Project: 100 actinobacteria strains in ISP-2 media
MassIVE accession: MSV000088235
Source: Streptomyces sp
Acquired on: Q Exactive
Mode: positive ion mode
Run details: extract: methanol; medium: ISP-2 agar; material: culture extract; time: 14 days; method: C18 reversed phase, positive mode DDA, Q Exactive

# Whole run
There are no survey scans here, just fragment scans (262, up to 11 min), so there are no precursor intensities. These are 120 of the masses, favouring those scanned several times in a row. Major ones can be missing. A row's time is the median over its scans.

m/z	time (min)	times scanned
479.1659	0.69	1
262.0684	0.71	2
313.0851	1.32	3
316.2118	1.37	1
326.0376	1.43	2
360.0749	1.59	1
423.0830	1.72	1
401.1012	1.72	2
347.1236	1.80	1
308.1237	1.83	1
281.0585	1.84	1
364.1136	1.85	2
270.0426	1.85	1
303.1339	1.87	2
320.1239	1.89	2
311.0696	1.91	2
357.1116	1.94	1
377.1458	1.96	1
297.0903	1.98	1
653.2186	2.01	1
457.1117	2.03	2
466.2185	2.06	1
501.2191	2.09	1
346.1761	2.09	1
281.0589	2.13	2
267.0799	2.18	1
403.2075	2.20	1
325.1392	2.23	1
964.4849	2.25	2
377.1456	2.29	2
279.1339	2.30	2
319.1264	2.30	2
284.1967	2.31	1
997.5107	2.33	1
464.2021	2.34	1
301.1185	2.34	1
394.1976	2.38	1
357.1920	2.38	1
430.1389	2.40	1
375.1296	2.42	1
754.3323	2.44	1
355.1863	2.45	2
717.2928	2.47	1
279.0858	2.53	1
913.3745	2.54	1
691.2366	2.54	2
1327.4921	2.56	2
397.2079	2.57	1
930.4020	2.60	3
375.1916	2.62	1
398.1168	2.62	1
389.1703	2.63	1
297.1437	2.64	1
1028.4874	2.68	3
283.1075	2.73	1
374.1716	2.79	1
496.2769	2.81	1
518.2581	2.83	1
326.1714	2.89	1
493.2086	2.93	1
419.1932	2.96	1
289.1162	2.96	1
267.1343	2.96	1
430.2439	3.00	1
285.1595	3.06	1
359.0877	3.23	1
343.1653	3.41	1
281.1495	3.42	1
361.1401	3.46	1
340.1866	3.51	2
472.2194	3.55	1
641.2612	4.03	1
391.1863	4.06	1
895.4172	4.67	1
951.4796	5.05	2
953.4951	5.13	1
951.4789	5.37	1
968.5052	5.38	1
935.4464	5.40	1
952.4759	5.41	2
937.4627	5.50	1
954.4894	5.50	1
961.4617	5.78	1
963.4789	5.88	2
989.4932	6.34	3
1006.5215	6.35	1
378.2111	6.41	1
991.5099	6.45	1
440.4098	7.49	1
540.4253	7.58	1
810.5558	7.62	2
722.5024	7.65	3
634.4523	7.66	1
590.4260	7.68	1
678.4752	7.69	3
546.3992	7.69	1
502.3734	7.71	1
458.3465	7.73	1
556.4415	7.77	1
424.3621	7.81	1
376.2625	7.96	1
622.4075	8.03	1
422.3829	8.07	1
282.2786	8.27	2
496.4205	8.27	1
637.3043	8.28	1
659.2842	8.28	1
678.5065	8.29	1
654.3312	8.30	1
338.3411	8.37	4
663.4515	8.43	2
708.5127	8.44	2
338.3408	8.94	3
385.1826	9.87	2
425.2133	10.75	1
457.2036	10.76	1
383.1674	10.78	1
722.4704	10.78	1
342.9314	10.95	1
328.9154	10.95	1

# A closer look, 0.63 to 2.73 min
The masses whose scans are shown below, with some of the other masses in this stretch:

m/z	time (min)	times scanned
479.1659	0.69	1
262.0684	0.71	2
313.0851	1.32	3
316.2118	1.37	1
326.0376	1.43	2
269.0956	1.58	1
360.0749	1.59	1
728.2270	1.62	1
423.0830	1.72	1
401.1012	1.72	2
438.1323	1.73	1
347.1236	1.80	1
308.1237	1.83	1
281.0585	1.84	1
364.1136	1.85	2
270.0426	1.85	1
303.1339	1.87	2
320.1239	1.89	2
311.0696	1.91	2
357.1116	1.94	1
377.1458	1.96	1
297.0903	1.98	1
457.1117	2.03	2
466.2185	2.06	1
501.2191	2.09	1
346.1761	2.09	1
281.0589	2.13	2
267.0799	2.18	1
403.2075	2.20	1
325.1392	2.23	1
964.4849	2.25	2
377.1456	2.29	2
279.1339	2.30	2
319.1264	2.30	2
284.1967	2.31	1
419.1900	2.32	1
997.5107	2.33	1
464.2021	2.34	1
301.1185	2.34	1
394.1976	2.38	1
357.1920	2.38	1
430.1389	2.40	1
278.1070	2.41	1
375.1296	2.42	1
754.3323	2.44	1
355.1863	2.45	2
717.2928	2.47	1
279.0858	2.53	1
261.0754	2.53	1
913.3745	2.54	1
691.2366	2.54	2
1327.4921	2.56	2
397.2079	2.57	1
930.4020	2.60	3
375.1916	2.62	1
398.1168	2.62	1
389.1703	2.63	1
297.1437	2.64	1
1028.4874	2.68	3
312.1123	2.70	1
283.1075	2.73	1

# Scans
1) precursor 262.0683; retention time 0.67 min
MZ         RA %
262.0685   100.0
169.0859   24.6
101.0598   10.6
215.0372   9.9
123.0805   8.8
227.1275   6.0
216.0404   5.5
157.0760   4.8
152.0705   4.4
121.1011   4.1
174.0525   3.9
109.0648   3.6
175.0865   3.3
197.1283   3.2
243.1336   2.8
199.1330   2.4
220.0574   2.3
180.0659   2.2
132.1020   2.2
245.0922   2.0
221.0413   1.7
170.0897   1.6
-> Low-mass fragments fit 157.0760 C10H9N2+, 101.0598 C5H9O2+.

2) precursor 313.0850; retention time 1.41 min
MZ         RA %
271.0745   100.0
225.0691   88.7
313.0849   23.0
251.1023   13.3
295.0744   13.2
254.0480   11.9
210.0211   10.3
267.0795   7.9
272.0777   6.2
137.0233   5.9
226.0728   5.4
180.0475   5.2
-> C13H17N2O5S+; most likely C13H16N2O5S as [M+H]+. No structure assigned. (p = 0.86). Likely class: Carboxylic acids and derivatives.
Peaks:
  313.0849 C13H17N2O5S+ (precursor)
  295.0744 C13H15N2O4S+ (H2O lost)
  271.0745 C11H15N2O4S+ (C2H2O lost)
  267.0795 C12H15N2O3S+ (CH2O2 lost)
  254.0480 C11H12NO4S+ (C2H5NO lost)
  251.1023 C12H15N2O4+ (CH2OS lost)
  225.0691 C10H13N2O2S+ (C3H4O3 lost)
  210.0211 C9H8NO3S+ (C4H9NO2 lost)
  180.0475 C9H10NOS+ (C4H7NO4 lost)
  137.0233 C7H5O3+ (C6H12N2O2S lost)

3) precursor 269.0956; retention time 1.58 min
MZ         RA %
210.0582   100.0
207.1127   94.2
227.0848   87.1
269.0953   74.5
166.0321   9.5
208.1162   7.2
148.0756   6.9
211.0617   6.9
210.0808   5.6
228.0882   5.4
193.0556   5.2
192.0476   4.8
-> C12H17N2O3S+; most likely C12H16N2O3S as [M+H]+. No structure assigned. (p = 0.78).
Peaks:
  269.0953 C12H17N2O3S+ (precursor)
  227.0848 C10H15N2O2S+ (C2H2O lost)
  210.0582 C10H12NO2S+ (C2H5NO lost)
  207.1127 C11H15N2O2+ (CH2OS lost)
  192.0476 C10H10NOS+ (C2H7NO2 lost)
  166.0321 C8H8NOS+ (C4H9NO2 lost)
  148.0756 C9H10NO+ (C3H7NO2S lost)

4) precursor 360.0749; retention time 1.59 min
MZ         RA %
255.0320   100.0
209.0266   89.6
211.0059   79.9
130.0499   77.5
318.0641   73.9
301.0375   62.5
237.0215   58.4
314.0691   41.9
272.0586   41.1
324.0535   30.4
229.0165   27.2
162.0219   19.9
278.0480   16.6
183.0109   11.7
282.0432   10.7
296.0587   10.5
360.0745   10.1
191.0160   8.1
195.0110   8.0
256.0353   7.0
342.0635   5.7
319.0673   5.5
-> Best ion formula, uncertain: C14H18NO8S+. (p = 0.54).
Peaks:
  360.0745 C14H18NO8S+ (precursor)
  342.0635 C14H16NO7S+ (H2O lost)
  324.0535 C14H14NO6S+ (2 H2O lost)
  318.0641 C12H16NO7S+ (C2H2O lost)
  314.0691 C13H16NO6S+ (CH2O2 lost)
  301.0375 C12H13O7S+ (C2H5NO lost)
  296.0587 C13H14NO5S+ (CH2O2 + H2O lost)
  282.0432 C12H12NO5S+ (C2H6O3 lost)
  278.0480 C13H12NO4S+
  272.0586 C11H14NO5S+ (C3H4O3 lost)
  255.0320 C11H11O5S+ (C3H7NO3 lost)
  237.0215 C11H9O4S+ (C3H9NO4 lost)
  229.0165 C9H9O5S+ (C5H9NO3 lost)
  211.0059 C9H7O4S+ (C5H11NO4 lost)
  209.0266 C10H9O3S+ (C4H9NO5 lost)
  195.0110 C9H7O3S+ (C5H11NO5 lost)
  191.0160 C10H7O2S+ (C4H11NO6 lost)
  183.0109 C8H7O3S+ (C6H11NO5 lost)
  162.0219 C5H8NO3S+ (C9H10O5 lost)
  130.0499 C5H8NO3+

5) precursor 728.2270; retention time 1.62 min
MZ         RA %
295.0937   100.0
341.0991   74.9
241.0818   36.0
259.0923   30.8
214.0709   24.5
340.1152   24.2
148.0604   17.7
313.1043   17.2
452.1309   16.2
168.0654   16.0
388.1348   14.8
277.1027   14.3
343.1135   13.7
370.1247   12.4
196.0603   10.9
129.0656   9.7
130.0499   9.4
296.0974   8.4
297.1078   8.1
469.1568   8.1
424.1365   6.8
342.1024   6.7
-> C30H34N9O13+; most likely C30H33N9O13 as [M+H]+. No structure assigned. (p = 0.81). Likely class: Carboxylic acids and derivatives.
Peaks:
  259.0923 C10H15N2O6+
  241.0818 C10H13N2O5+
  214.0709 C9H12NO5+
  196.0603 C9H10NO4+
  168.0654 C8H10NO3+
  148.0604 C5H10NO4+
  130.0499 C5H8NO3+
  129.0656 C5H9N2O2+
Structure candidates for C30H33N9O13 [M+H]+, most likely first:
  0.15 Nc1nc2ncc(CN(C=O)c3ccc(C(=O)NC(CCC(=O)NC(CCC(=O)NC(CCC(=O)O)C(=O)O)C(=O)O)C(=O)O)cc3)nc2c(=O)[nH]1
  0.85 something else

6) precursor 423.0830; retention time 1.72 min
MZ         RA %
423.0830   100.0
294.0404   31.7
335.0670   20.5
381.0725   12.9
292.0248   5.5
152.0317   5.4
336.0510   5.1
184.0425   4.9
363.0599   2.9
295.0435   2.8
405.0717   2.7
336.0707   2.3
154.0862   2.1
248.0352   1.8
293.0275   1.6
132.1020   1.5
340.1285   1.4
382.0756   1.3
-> C16H20N2NaO8S+; most likely C16H20N2O8S as [M+Na]+. No structure assigned. (p = 0.88). Likely class: Carboxylic acids and derivatives. Another ion of the same compound would help confirm this.
Peaks:
  423.0830 C16H20N2NaO8S+ (precursor)
  405.0717 C16H18N2NaO7S+ (H2O lost)
  381.0725 C14H18N2NaO7S+ (C2H2O lost)
  336.0510 C13H15NNaO6S+ (C3H5NO2 lost)
  335.0670 C13H16N2NaO5S+ (C3H4O3 lost)
  294.0404 C11H13NNaO5S+ (C5H7NO3 lost)
  292.0248 C11H11NNaO5S+ (C5H9NO3 lost)
  184.0425 C8H10NO2S+
  154.0862 C8H12NO2+
  152.0317 C5H7NNaO3+
  132.1020 C6H14NO2+

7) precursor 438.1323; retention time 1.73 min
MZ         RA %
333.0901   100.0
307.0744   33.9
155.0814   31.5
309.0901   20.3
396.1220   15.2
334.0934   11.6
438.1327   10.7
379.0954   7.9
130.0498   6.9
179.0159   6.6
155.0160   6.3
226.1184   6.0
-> Formula candidates: C19H24N3O7S+, score 0.87. If right, neutral C19H23N3O7S, [M+H]+. If C19H24N3O7S+: fragment formulas: 396.1220 C17H22N3O6S+, 379.0954 C17H19N2O6S+, 333.0901 C16H17N2O4S+, 309.0901 C14H17N2O4S+, 307.0744 C14H15N2O4S+, 226.1184 C10H16N3O3+, 179.0159 C9H7O2S+, 155.0814 C7H11N2O2+, 155.0160 C7H7O2S+, 130.0498 C5H8NO3+. Precursor loses C2H2O to 396.1220, C5H7NO3 to 309.0901.

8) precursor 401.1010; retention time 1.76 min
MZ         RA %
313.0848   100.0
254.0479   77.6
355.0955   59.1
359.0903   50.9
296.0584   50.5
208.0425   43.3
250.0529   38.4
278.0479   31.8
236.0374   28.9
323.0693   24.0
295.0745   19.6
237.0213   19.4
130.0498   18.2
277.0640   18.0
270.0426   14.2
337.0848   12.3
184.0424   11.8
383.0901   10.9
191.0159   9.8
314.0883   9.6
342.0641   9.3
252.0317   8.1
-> Appears at about the same time as scan 6, and together they fit one molecule, C16H20N2O8S, as [M+Na]+ there and [M+H]+ here. So this ion is probably C16H21N2O8S+.
Peaks:
  383.0901 C16H19N2O7S+ (H2O lost)
  359.0903 C14H19N2O7S+ (C2H2O lost)
  355.0955 C15H19N2O6S+ (CH2O2 lost)
  342.0641 C14H16NO7S+ (C2H5NO lost)
  337.0848 C15H17N2O5S+ (CH2O2 + H2O lost)
  323.0693 C14H15N2O5S+ (C2H6O3 lost)
  313.0848 C13H17N2O5S+ (C3H4O3 lost)
  296.0584 C13H14NO5S+ (C3H7NO3 lost)
  295.0745 C13H15N2O4S+ (C3H6O4 lost)
  278.0479 C13H12NO4S+ (C3H9NO4 lost)
  277.0640 C13H13N2O3S+ (C3H8O5 lost)
  270.0426 C11H12NO5S+ (C5H9NO3 lost)
  254.0479 C11H12NO4S+ (C5H9NO4 lost)
  252.0317 C11H10NO4S+ (C5H11NO4 lost)
  250.0529 C12H12NO3S+ (C4H9NO5 lost)
  237.0213 C11H9O4S+ (C5H12N2O4 lost)
  236.0374 C11H10NO3S+ (C5H11NO5 lost)
  208.0425 C10H10NO2S+ (C6H11NO6 lost)
  191.0159 C10H7O2S+
  184.0424 C8H10NO2S+
  130.0498 C5H8NO3+
Structure candidates for C16H20N2O8S [M+H]+, most likely first:
  0.07 CC(=O)NC(CSc1cc(CC(NC(C)=O)C(=O)O)cc(O)c1O)C(=O)O (in silico)
  0.03 CC(=O)NC(CSc1c(CC(NC(C)=O)C(=O)O)ccc(O)c1O)C(=O)O (in silico)
  0.90 something else

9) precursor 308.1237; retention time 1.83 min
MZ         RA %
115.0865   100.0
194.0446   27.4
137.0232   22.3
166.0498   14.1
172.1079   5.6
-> Best ion formula, uncertain: C14H18N3O5+. (p = 0.59).
Peaks:
  194.0446 C9H8NO4+ (C5H10N2O lost)
  172.1079 C7H14N3O2+ (C7H4O3 lost)
  166.0498 C8H8NO3+ (C6H10N2O2 lost)
  137.0232 C7H5O3+ (C7H13N3O2 lost)
  115.0865 C5H11N2O+ (C9H7NO4 lost)

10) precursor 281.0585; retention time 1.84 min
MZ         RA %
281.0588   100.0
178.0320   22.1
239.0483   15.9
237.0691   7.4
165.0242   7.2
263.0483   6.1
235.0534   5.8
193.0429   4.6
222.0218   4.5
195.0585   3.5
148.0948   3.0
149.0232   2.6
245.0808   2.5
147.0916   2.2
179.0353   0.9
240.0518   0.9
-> C12H13N2O4S+; most likely C12H12N2O4S as [M+H]+. No structure assigned. (p = 0.93). Likely class: Carboxylic acids and derivatives.
Peaks:
  281.0588 C12H13N2O4S+ (precursor)
  263.0483 C12H11N2O3S+ (H2O lost)
  239.0483 C10H11N2O3S+ (C2H2O lost)
  237.0691 C11H13N2O2S+ (CO2 lost)
  235.0534 C11H11N2O2S+ (CH2O2 lost)
  222.0218 C10H8NO3S+ (C2H5NO lost)
  195.0585 C9H11N2OS+ (C3H2O3 lost)
  193.0429 C9H9N2OS+ (C3H4O3 lost)
  178.0320 C9H8NOS+ (C3H5NO3 lost)
  165.0242 C8H7NOS+•
  149.0232 C8H5O3+ (C4H8N2OS lost)
  147.0916 C9H11N2+ (C3H2O4S lost)
Structure candidates for C12H12N2O4S [M+H]+, most likely first:
  0.22 CC(=O)NC(Cc1cc(O)c2ncsc2c1)C(=O)O (in silico)
  0.78 something else

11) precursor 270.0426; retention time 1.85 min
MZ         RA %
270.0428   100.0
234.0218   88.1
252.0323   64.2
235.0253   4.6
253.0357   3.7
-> Formula candidates: C11H12NO5S+, score 0.74. If right, neutral C11H11NO5S, [M+H]+. If C11H12NO5S+: assigned product ions: 252.0323 C11H10NO4S+, 234.0218 C11H8NO3S+. Precursor loses H2O to 252.0323, 2 H2O to 234.0218.

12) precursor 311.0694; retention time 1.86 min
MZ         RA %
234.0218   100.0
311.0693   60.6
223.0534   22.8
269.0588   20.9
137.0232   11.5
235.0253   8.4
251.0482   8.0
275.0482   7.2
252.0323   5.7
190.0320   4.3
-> C13H15N2O5S+; most likely C13H14N2O5S as [M+H]+. No structure assigned. (p = 0.84). Likely class: Carboxylic acids and derivatives.
Peaks:
  311.0693 C13H15N2O5S+ (precursor)
  275.0482 C13H11N2O3S+ (2 H2O lost)
  269.0588 C11H13N2O4S+ (C2H2O lost)
  252.0323 C11H10NO4S+ (C2H5NO lost)
  251.0482 C11H11N2O3S+ (C2H4O2 lost)
  234.0218 C11H8NO3S+ (C2H7NO2 lost)
  223.0534 C10H11N2O2S+ (C3H4O3 lost)
  190.0320 C10H8NOS+ (C3H7NO4 lost)
  137.0232 C7H5O3+ (C6H10N2O2S lost)

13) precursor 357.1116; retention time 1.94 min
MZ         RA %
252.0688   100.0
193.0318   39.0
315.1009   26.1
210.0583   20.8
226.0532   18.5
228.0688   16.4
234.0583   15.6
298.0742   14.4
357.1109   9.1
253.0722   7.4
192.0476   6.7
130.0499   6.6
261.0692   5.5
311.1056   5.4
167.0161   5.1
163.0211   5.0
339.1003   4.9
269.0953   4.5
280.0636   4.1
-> C15H21N2O6S+; most likely C15H20N2O6S as [M+H]+. No structure assigned. (p = 0.99). Likely class: Carboxylic acids and derivatives.
Peaks:
  357.1109 C15H21N2O6S+ (precursor)
  339.1003 C15H19N2O5S+ (H2O lost)
  315.1009 C13H19N2O5S+ (C2H2O lost)
  311.1056 C14H19N2O4S+ (CH2O2 lost)
  298.0742 C13H16NO5S+ (C2H5NO lost)
  280.0636 C13H14NO4S+ (C2H7NO2 lost)
  269.0953 C12H17N2O3S+ (C3H4O3 lost)
  261.0692 C13H13N2O2S+
  252.0688 C12H14NO3S+ (C3H7NO3 lost)
  234.0583 C12H12NO2S+ (C3H9NO4 lost)
  228.0688 C10H14NO3S+ (C5H7NO3 lost)
  226.0532 C10H12NO3S+ (C5H9NO3 lost)
  210.0583 C10H12NO2S+ (C5H9NO4 lost)
  193.0318 C10H9O2S+ (C5H12N2O4 lost)
  192.0476 C10H10NOS+ (C5H11NO5 lost)
  167.0161 C8H7O2S+ (C7H14N2O4 lost)
  163.0211 C9H7OS+ (C6H14N2O5 lost)
  130.0499 C5H8NO3+

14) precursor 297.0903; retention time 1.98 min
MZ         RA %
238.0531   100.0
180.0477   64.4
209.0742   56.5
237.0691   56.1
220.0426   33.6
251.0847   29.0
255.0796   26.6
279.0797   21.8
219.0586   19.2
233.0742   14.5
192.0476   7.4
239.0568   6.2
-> C13H17N2O4S+; most likely C13H16N2O4S as [M+H]+. No structure assigned. (p = 0.93).
Peaks:
  279.0797 C13H15N2O3S+ (H2O lost)
  255.0796 C11H15N2O3S+ (C2H2O lost)
  251.0847 C12H15N2O2S+ (CH2O2 lost)
  238.0531 C11H12NO3S+ (C2H5NO lost)
  237.0691 C11H13N2O2S+ (C2H4O2 lost)
  233.0742 C12H13N2OS+ (CH2O2 + H2O lost)
  220.0426 C11H10NO2S+ (C2H7NO2 lost)
  219.0586 C11H11N2OS+ (C2H6O3 lost)
  209.0742 C10H13N2OS+ (C3H4O3 lost)
  192.0476 C10H10NOS+ (C3H7NO3 lost)
  180.0477 C9H10NOS+ (C4H7NO3 lost)

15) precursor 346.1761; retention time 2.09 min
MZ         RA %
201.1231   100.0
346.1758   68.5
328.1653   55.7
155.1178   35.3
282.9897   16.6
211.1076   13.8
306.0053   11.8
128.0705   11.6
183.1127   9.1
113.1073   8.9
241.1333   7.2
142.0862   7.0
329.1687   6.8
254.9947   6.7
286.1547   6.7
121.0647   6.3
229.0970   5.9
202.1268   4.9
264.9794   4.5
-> C18H24N3O4+; most likely C18H23N3O4 as [M+H]+. No structure assigned. (p = 0.91). Likely class: Carboxylic acids and derivatives.
Peaks:
  346.1758 C18H24N3O4+ (precursor)
  328.1653 C18H22N3O3+ (H2O lost)
  286.1547 C16H20N3O2+ (C2H4O2 lost)
  241.1333 C15H17N2O+ (C3H7NO3 lost)
  229.0970 C13H13N2O2+ (C5H11NO2 lost)
  211.1076 C10H15N2O3+ (C8H9NO lost)
  201.1231 C9H17N2O3+ (C9H7NO lost)
  183.1127 C9H15N2O2+ (C9H9NO2 lost)
  155.1178 C8H15N2O+ (C10H9NO3 lost)
  142.0862 C7H12NO2+
  128.0705 C6H10NO2+
  121.0647 C8H9O+
  113.1073 C6H13N2+

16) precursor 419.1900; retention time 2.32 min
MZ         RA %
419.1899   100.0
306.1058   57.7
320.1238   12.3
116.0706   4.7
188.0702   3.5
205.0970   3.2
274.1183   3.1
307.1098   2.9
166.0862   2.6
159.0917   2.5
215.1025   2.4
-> C18H28N4NaO6+; most likely C18H28N4O6 as [M+Na]+. No structure assigned. (p = 0.97).
Peaks:
  419.1899 C18H28N4NaO6+ (precursor)
  320.1238 C15H18N3O5+
  306.1058 C12H17N3NaO5+ (C6H11NO lost)
  274.1183 C14H16N3O3+
  215.1025 C9H15N2O4+
  205.0970 C11H13N2O2+
  188.0702 C11H10NO2+
  166.0862 C9H12NO2+
  159.0917 C10H11N2+
  116.0706 C5H10NO2+

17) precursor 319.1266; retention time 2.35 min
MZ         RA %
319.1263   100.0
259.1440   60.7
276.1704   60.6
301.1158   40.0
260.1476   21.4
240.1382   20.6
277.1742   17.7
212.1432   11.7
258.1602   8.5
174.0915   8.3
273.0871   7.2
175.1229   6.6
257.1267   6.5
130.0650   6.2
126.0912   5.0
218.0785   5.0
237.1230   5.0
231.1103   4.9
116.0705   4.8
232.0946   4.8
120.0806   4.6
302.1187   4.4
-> The ion is C14H20N2NaO5+. A better scan would help confirm this.

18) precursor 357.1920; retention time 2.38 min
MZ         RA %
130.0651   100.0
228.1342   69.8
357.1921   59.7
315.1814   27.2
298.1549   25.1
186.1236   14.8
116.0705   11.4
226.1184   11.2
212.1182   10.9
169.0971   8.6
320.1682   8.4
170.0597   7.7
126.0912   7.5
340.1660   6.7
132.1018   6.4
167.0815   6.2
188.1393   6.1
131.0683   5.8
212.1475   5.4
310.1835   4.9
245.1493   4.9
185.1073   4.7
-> C19H25N4O3+; most likely C19H24N4O3 as [M+H]+. No structure assigned. (p = 0.91).
Peaks:
  357.1921 C19H25N4O3+ (precursor)
  340.1660 C19H22N3O3+ (NH3 lost)
  315.1814 C17H23N4O2+ (C2H2O lost)
  298.1549 C17H20N3O2+ (C2H5NO lost)
  228.1342 C10H18N3O3+ (C9H7N lost)
  226.1184 C10H16N3O3+ (C9H9N lost)
  212.1182 C13H14N3+ (C6H11NO3 lost)
  188.1393 C8H18N3O2+ (C11H7NO lost)
  186.1236 C8H16N3O2+ (C11H9NO lost)
  185.1073 C12H13N2+ (C7H12N2O3 lost)
  170.0597 C11H8NO+ (C8H17N3O2 lost)
  169.0971 C8H13N2O2+ (C11H12N2O lost)
  167.0815 C8H11N2O2+ (C11H14N2O lost)
  132.1018 C6H14NO2+
  130.0651 C9H8N+
  126.0912 C7H12NO+
  116.0705 C5H10NO2+
Structure candidates for C19H24N4O3 [M+H]+, most likely first:
  0.16 CC(=O)NCCCCC1NC(=O)C(Cc2c[nH]c3ccccc23)NC1=O (in silico)
  0.84 something else

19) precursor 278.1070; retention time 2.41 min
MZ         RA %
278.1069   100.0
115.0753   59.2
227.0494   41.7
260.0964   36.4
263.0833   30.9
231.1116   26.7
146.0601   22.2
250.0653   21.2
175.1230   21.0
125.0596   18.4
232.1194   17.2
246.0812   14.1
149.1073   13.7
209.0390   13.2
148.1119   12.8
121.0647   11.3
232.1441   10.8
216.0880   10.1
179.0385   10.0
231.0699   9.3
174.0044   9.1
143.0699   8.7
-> Best ion formula, uncertain: C12H16N5OS+. Another ion of the same compound would help confirm this. (p = 0.80).
Peaks:
  278.1069 C12H16N5OS+ (precursor)
  263.0833 C11H13N5OS+•
  260.0964 C12H14N5S+ (H2O lost)
  246.0812 C11H12N5S+ (CH4O lost)
  232.1194 C11H14N5O+ (CH2S lost)
  231.1116 C11H13N5O+•
  231.0699 C11H11N4S+ (CH5NO lost)
  216.0880 C10H10N5O+ (C2H6S lost)
  179.0385 C7H7N4S+ (C5H9NO lost)
  175.1230 C11H15N2+ (CHN3OS lost)
  149.1073 C9H13N2+ (C3H3N3OS lost)
  148.1119 C10H14N+ (C2H2N4OS lost)
  146.0601 C9H8NO+ (C3H8N4S lost)
  121.0647 C8H9O+ (C4H7N5S lost)

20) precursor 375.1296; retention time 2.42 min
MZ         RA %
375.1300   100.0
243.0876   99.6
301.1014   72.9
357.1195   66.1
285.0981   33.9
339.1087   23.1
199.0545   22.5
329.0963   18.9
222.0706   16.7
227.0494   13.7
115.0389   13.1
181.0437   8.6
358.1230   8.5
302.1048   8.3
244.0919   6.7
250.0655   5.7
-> C17H19N4O6+; most likely C17H18N4O6 as [M+H]+. No structure assigned. (p = 0.99). Likely class: Pteridines and derivatives.
Peaks:
  375.1300 C17H19N4O6+ (precursor)
  357.1195 C17H17N4O5+ (H2O lost)
  339.1087 C17H15N4O4+ (2 H2O lost)
  285.0981 C14H13N4O3+ (C3H6O3 lost)
  243.0876 C12H11N4O2+ (C5H8O4 lost)
  115.0389 C5H7O3+
Structure candidates for C17H18N4O6 [M+H]+, most likely first:
  0.20 Vitamin B2 aldehyde, Cc1cc2nc3c(=O)[nH]c(=O)nc-3n(CC(O)C(O)C(O)C=O)c2cc1C
  0.06 Cc1cc2nc3c(=O)[nH]c(=O)nc-3n(CC3OC(O)C(O)C3O)c2cc1C
  0.74 something else

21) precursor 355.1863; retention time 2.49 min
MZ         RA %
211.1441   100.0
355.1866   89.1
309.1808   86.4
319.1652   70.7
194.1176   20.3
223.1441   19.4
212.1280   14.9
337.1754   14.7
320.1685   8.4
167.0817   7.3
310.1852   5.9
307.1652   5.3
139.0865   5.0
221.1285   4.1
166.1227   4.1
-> Tentatively CC(C)CC1C(=O)N2CCCC2C2(O)OC(C(=O)O)(C(C)C)C(=O)N12 or a related isomer (C17H26N2O6, [M+H]+). (p = 0.50).
Peaks:
  355.1866 C17H27N2O6+ (precursor)
  337.1754 C17H25N2O5+ (H2O lost)
  319.1652 C17H23N2O4+ (2 H2O lost)
  309.1808 C16H25N2O4+ (CH2O2 lost)
  307.1652 C16H23N2O4+ (CH4O2 lost)
  223.1441 C12H19N2O2+ (C5H8O4 lost)
  221.1285 C12H17N2O2+ (C5H10O4 lost)
  212.1280 C11H18NO3+ (C6H9NO3 lost)
  211.1441 C11H19N2O2+ (C6H8O4 lost)
  194.1176 C11H16NO2+ (C6H11NO4 lost)
  167.0817 C8H11N2O2+ (C9H16O4 lost)
  166.1227 C10H16NO+ (C7H11NO5 lost)
  139.0865 C7H11N2O+
Structure candidates for C17H26N2O6 [M+H]+, most likely first:
  0.27 CC(C)CC1C(=O)N2CCCC2C2(O)OC(C(=O)O)(C(C)C)C(=O)N12
  0.73 something else

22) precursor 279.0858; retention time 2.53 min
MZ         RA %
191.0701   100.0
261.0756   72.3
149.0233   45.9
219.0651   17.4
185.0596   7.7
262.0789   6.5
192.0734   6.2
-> The ion is C14H15O6+. (p = 1.00).
Peaks:
  261.0756 C14H13O5+ (H2O lost)
  219.0651 C12H11O4+ (C2H4O2 lost)
  191.0701 C11H11O3+ (C3H4O3 lost)
  185.0596 C12H9O2+ (C2H6O4 lost)
  149.0233 C8H5O3+ (C6H10O3 lost)

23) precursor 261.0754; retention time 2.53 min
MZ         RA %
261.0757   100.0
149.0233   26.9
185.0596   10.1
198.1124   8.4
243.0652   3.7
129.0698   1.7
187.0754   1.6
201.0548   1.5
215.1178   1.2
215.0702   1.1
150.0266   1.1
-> The ion is C14H13O5+. (p = 0.99).
Peaks:
  261.0757 C14H13O5+ (precursor)
  243.0652 C14H11O4+ (H2O lost)
  215.0702 C13H11O3+ (CH2O2 lost)
  201.0548 C12H9O3+ (C2H4O2 lost)
  187.0754 C12H11O2+ (C2H2O3 lost)
  185.0596 C12H9O2+ (C2H4O3 lost)
  149.0233 C8H5O3+ (C6H8O2 lost)
  129.0698 C10H9+ (C4H4O5 lost)

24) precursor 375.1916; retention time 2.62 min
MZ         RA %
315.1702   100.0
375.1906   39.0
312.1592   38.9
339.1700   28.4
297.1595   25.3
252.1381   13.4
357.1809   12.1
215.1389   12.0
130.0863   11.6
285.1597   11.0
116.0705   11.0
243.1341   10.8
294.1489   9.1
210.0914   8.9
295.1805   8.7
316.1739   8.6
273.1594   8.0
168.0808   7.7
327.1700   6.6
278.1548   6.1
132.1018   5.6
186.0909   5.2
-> C20H27N2O5+; most likely C20H26N2O5 as [M+H]+. No structure assigned. (p = 0.85).
Peaks:
  375.1906 C20H27N2O5+ (precursor)
  357.1809 C20H25N2O4+ (H2O lost)
  339.1700 C20H23N2O3+ (2 H2O lost)
  327.1700 C19H23N2O3+ (CH4O2 lost)
  315.1702 C18H23N2O3+ (C2H4O2 lost)
  312.1592 C19H22NO3+ (CH5NO2 lost)
  297.1595 C18H21N2O2+ (C2H6O3 lost)
  295.1805 C19H23N2O+ (CH4O4 lost)
  294.1489 C19H20NO2+
  285.1597 C17H21N2O2+ (C3H6O3 lost)
  278.1548 C19H20NO+
  273.1594 C16H21N2O2+ (C4H6O3 lost)
  252.1381 C17H18NO+ (C3H9NO4 lost)
  243.1341 C11H19N2O4+ (C9H8O lost)
  215.1389 C10H19N2O3+ (C10H8O2 lost)
  210.0914 C14H12NO+ (C6H15NO4 lost)
  186.0909 C12H12NO+ (C8H15NO4 lost)
  168.0808 C12H10N+
  132.1018 C6H14NO2+
  130.0863 C6H12NO2+
  116.0705 C5H10NO2+

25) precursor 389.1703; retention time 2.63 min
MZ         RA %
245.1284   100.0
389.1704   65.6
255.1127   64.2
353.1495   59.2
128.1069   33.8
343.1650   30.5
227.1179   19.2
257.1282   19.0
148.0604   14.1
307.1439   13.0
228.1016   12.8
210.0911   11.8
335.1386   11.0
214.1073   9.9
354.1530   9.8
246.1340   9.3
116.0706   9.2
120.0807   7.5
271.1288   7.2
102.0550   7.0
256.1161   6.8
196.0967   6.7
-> The ion is C20H25N2O6+. (p = 0.99).
Peaks:
  389.1704 C20H25N2O6+ (precursor)
  353.1495 C20H21N2O4+ (2 H2O lost)
  343.1650 C19H23N2O4+ (CH2O2 lost)
  335.1386 C20H19N2O3+ (3 H2O lost)
  307.1439 C19H19N2O2+
  271.1288 C12H19N2O5+ (C8H6O lost)
  257.1282 C15H17N2O2+ (C5H8O4 lost)
  255.1127 C15H15N2O2+ (C5H10O4 lost)
  245.1284 C14H17N2O2+ (C6H8O4 lost)
  228.1016 C14H14NO2+ (C6H11NO4 lost)
  227.1179 C14H15N2O+ (C6H10O5 lost)
  214.1073 C10H16NO4+ (C10H9NO2 lost)
  210.0911 C14H12NO+ (C6H13NO5 lost)
  196.0967 C10H14NO3+ (C10H11NO3 lost)
  148.0604 C5H10NO4+
  128.1069 C7H14NO+
  120.0807 C8H10N+
  116.0706 C5H10NO2+
  102.0550 C4H8NO2+

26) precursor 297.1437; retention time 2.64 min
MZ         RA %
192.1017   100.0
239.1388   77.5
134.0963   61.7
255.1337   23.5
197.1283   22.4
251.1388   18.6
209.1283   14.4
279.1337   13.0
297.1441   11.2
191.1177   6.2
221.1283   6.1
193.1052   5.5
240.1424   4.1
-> C14H21N2O5+; most likely C14H20N2O5 as [M+H]+. No structure assigned. (p = 0.99). Likely class: Carboxylic acids and derivatives.
Peaks:
  297.1441 C14H21N2O5+ (precursor)
  279.1337 C14H19N2O4+ (H2O lost)
  255.1337 C12H19N2O4+ (C2H2O lost)
  251.1388 C13H19N2O3+ (CH2O2 lost)
  239.1388 C12H19N2O3+ (C2H2O2 lost)
  221.1283 C12H17N2O2+ (C2H4O3 lost)
  209.1283 C11H17N2O2+ (C3H4O3 lost)
  197.1283 C10H17N2O2+ (C4H4O3 lost)
  192.1017 C11H14NO2+ (C3H7NO3 lost)
  191.1177 C11H15N2O+ (C3H6O4 lost)
  134.0963 C9H12N+ (C5H9NO5 lost)
Structure candidates for C14H20N2O5 [M+H]+, most likely first:
  0.11 CC(=O)NC(CCCCn1cccc1C(=O)CO)C(=O)O (in silico)
  0.03 CC(=O)NC(CCCCn1c(C=O)ccc1CO)C(=O)O (in silico)
  0.86 something else

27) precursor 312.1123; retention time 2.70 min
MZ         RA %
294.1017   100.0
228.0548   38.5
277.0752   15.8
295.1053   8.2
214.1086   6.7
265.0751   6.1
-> C12H18N5O3S+; most likely C12H17N5O3S as [M+H]+. No structure assigned. (p = 0.76).
Peaks:
  294.1017 C12H16N5O2S+ (H2O lost)
  277.0752 C12H13N4O2S+ (H2O + NH3 lost)
  265.0751 C11H13N4O2S+ (CH5NO lost)
  228.0548 C7H10N5O2S+ (C5H8O lost)
  214.1086 C11H12N5+

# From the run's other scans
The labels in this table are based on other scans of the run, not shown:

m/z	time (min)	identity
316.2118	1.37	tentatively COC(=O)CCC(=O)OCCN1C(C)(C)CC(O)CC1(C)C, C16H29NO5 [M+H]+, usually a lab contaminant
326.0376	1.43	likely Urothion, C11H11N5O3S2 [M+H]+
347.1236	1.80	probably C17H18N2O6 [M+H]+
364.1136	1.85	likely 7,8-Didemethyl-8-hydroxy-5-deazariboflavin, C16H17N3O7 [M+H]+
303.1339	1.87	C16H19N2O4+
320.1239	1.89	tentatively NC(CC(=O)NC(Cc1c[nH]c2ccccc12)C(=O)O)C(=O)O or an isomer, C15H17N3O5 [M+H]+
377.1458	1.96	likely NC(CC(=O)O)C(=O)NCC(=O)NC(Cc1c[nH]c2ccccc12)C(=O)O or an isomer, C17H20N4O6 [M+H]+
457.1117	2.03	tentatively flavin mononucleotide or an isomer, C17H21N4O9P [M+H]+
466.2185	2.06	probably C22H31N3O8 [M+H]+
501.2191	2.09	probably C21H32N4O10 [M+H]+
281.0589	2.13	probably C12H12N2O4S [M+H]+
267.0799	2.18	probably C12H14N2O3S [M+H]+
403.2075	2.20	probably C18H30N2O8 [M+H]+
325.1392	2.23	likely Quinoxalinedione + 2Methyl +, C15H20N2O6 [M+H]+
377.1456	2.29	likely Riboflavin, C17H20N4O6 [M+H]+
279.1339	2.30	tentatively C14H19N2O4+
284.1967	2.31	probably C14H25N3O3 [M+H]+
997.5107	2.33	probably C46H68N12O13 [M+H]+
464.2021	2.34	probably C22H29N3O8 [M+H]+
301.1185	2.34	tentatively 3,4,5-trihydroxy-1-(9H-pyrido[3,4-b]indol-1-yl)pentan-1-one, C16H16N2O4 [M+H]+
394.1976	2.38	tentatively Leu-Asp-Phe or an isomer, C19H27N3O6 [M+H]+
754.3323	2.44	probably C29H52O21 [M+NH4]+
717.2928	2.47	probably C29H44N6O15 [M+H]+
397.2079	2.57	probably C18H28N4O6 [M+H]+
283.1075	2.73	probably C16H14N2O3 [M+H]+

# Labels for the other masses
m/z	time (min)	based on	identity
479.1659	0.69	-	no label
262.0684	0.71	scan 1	no label
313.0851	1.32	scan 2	probably C13H16N2O5S [M+H]+
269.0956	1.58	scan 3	probably C12H16N2O3S [M+H]+
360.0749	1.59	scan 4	tentatively C14H18NO8S+
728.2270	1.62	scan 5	probably C30H33N9O13 [M+H]+
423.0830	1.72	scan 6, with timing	probably [M+Na]+ of the molecule that gives 401.1012 (C16H20N2O8S)
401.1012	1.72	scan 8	probably C16H20N2O8S [M+H]+
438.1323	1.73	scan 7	no label
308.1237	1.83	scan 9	tentatively C14H18N3O5+
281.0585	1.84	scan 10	probably C12H12N2O4S [M+H]+
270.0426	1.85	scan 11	no label
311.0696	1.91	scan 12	probably C13H14N2O5S [M+H]+
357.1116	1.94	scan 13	probably C15H20N2O6S [M+H]+
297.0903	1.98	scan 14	probably C13H16N2O4S [M+H]+
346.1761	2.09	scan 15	probably C18H23N3O4 [M+H]+
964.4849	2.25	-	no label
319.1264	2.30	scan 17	probably C14H20N2NaO5+
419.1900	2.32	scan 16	probably C18H28N4O6 [M+Na]+
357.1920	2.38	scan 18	probably C19H24N4O3 [M+H]+
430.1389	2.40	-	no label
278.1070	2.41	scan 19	tentatively C12H16N5OS+
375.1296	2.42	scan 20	probably C17H18N4O6 [M+H]+
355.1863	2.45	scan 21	tentatively CC(C)CC1C(=O)N2CCCC2C2(O)OC(C(=O)O)(C(C)C)C(=O)N12 or an isomer, C17H26N2O6 [M+H]+
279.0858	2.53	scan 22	C14H15O6+
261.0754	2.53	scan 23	C14H13O5+
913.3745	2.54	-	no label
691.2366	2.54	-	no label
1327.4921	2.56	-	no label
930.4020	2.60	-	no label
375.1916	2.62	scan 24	probably C20H26N2O5 [M+H]+
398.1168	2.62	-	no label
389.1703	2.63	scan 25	C20H25N2O6+
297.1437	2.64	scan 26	probably C14H20N2O5 [M+H]+
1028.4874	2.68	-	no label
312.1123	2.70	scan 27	probably C12H17N5O3S [M+H]+

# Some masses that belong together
- At 1.72 min, 2 masses probably come from one molecule, C16H20N2O8S: 401.1012 [M+H]+ and 423.0830 [M+Na]+.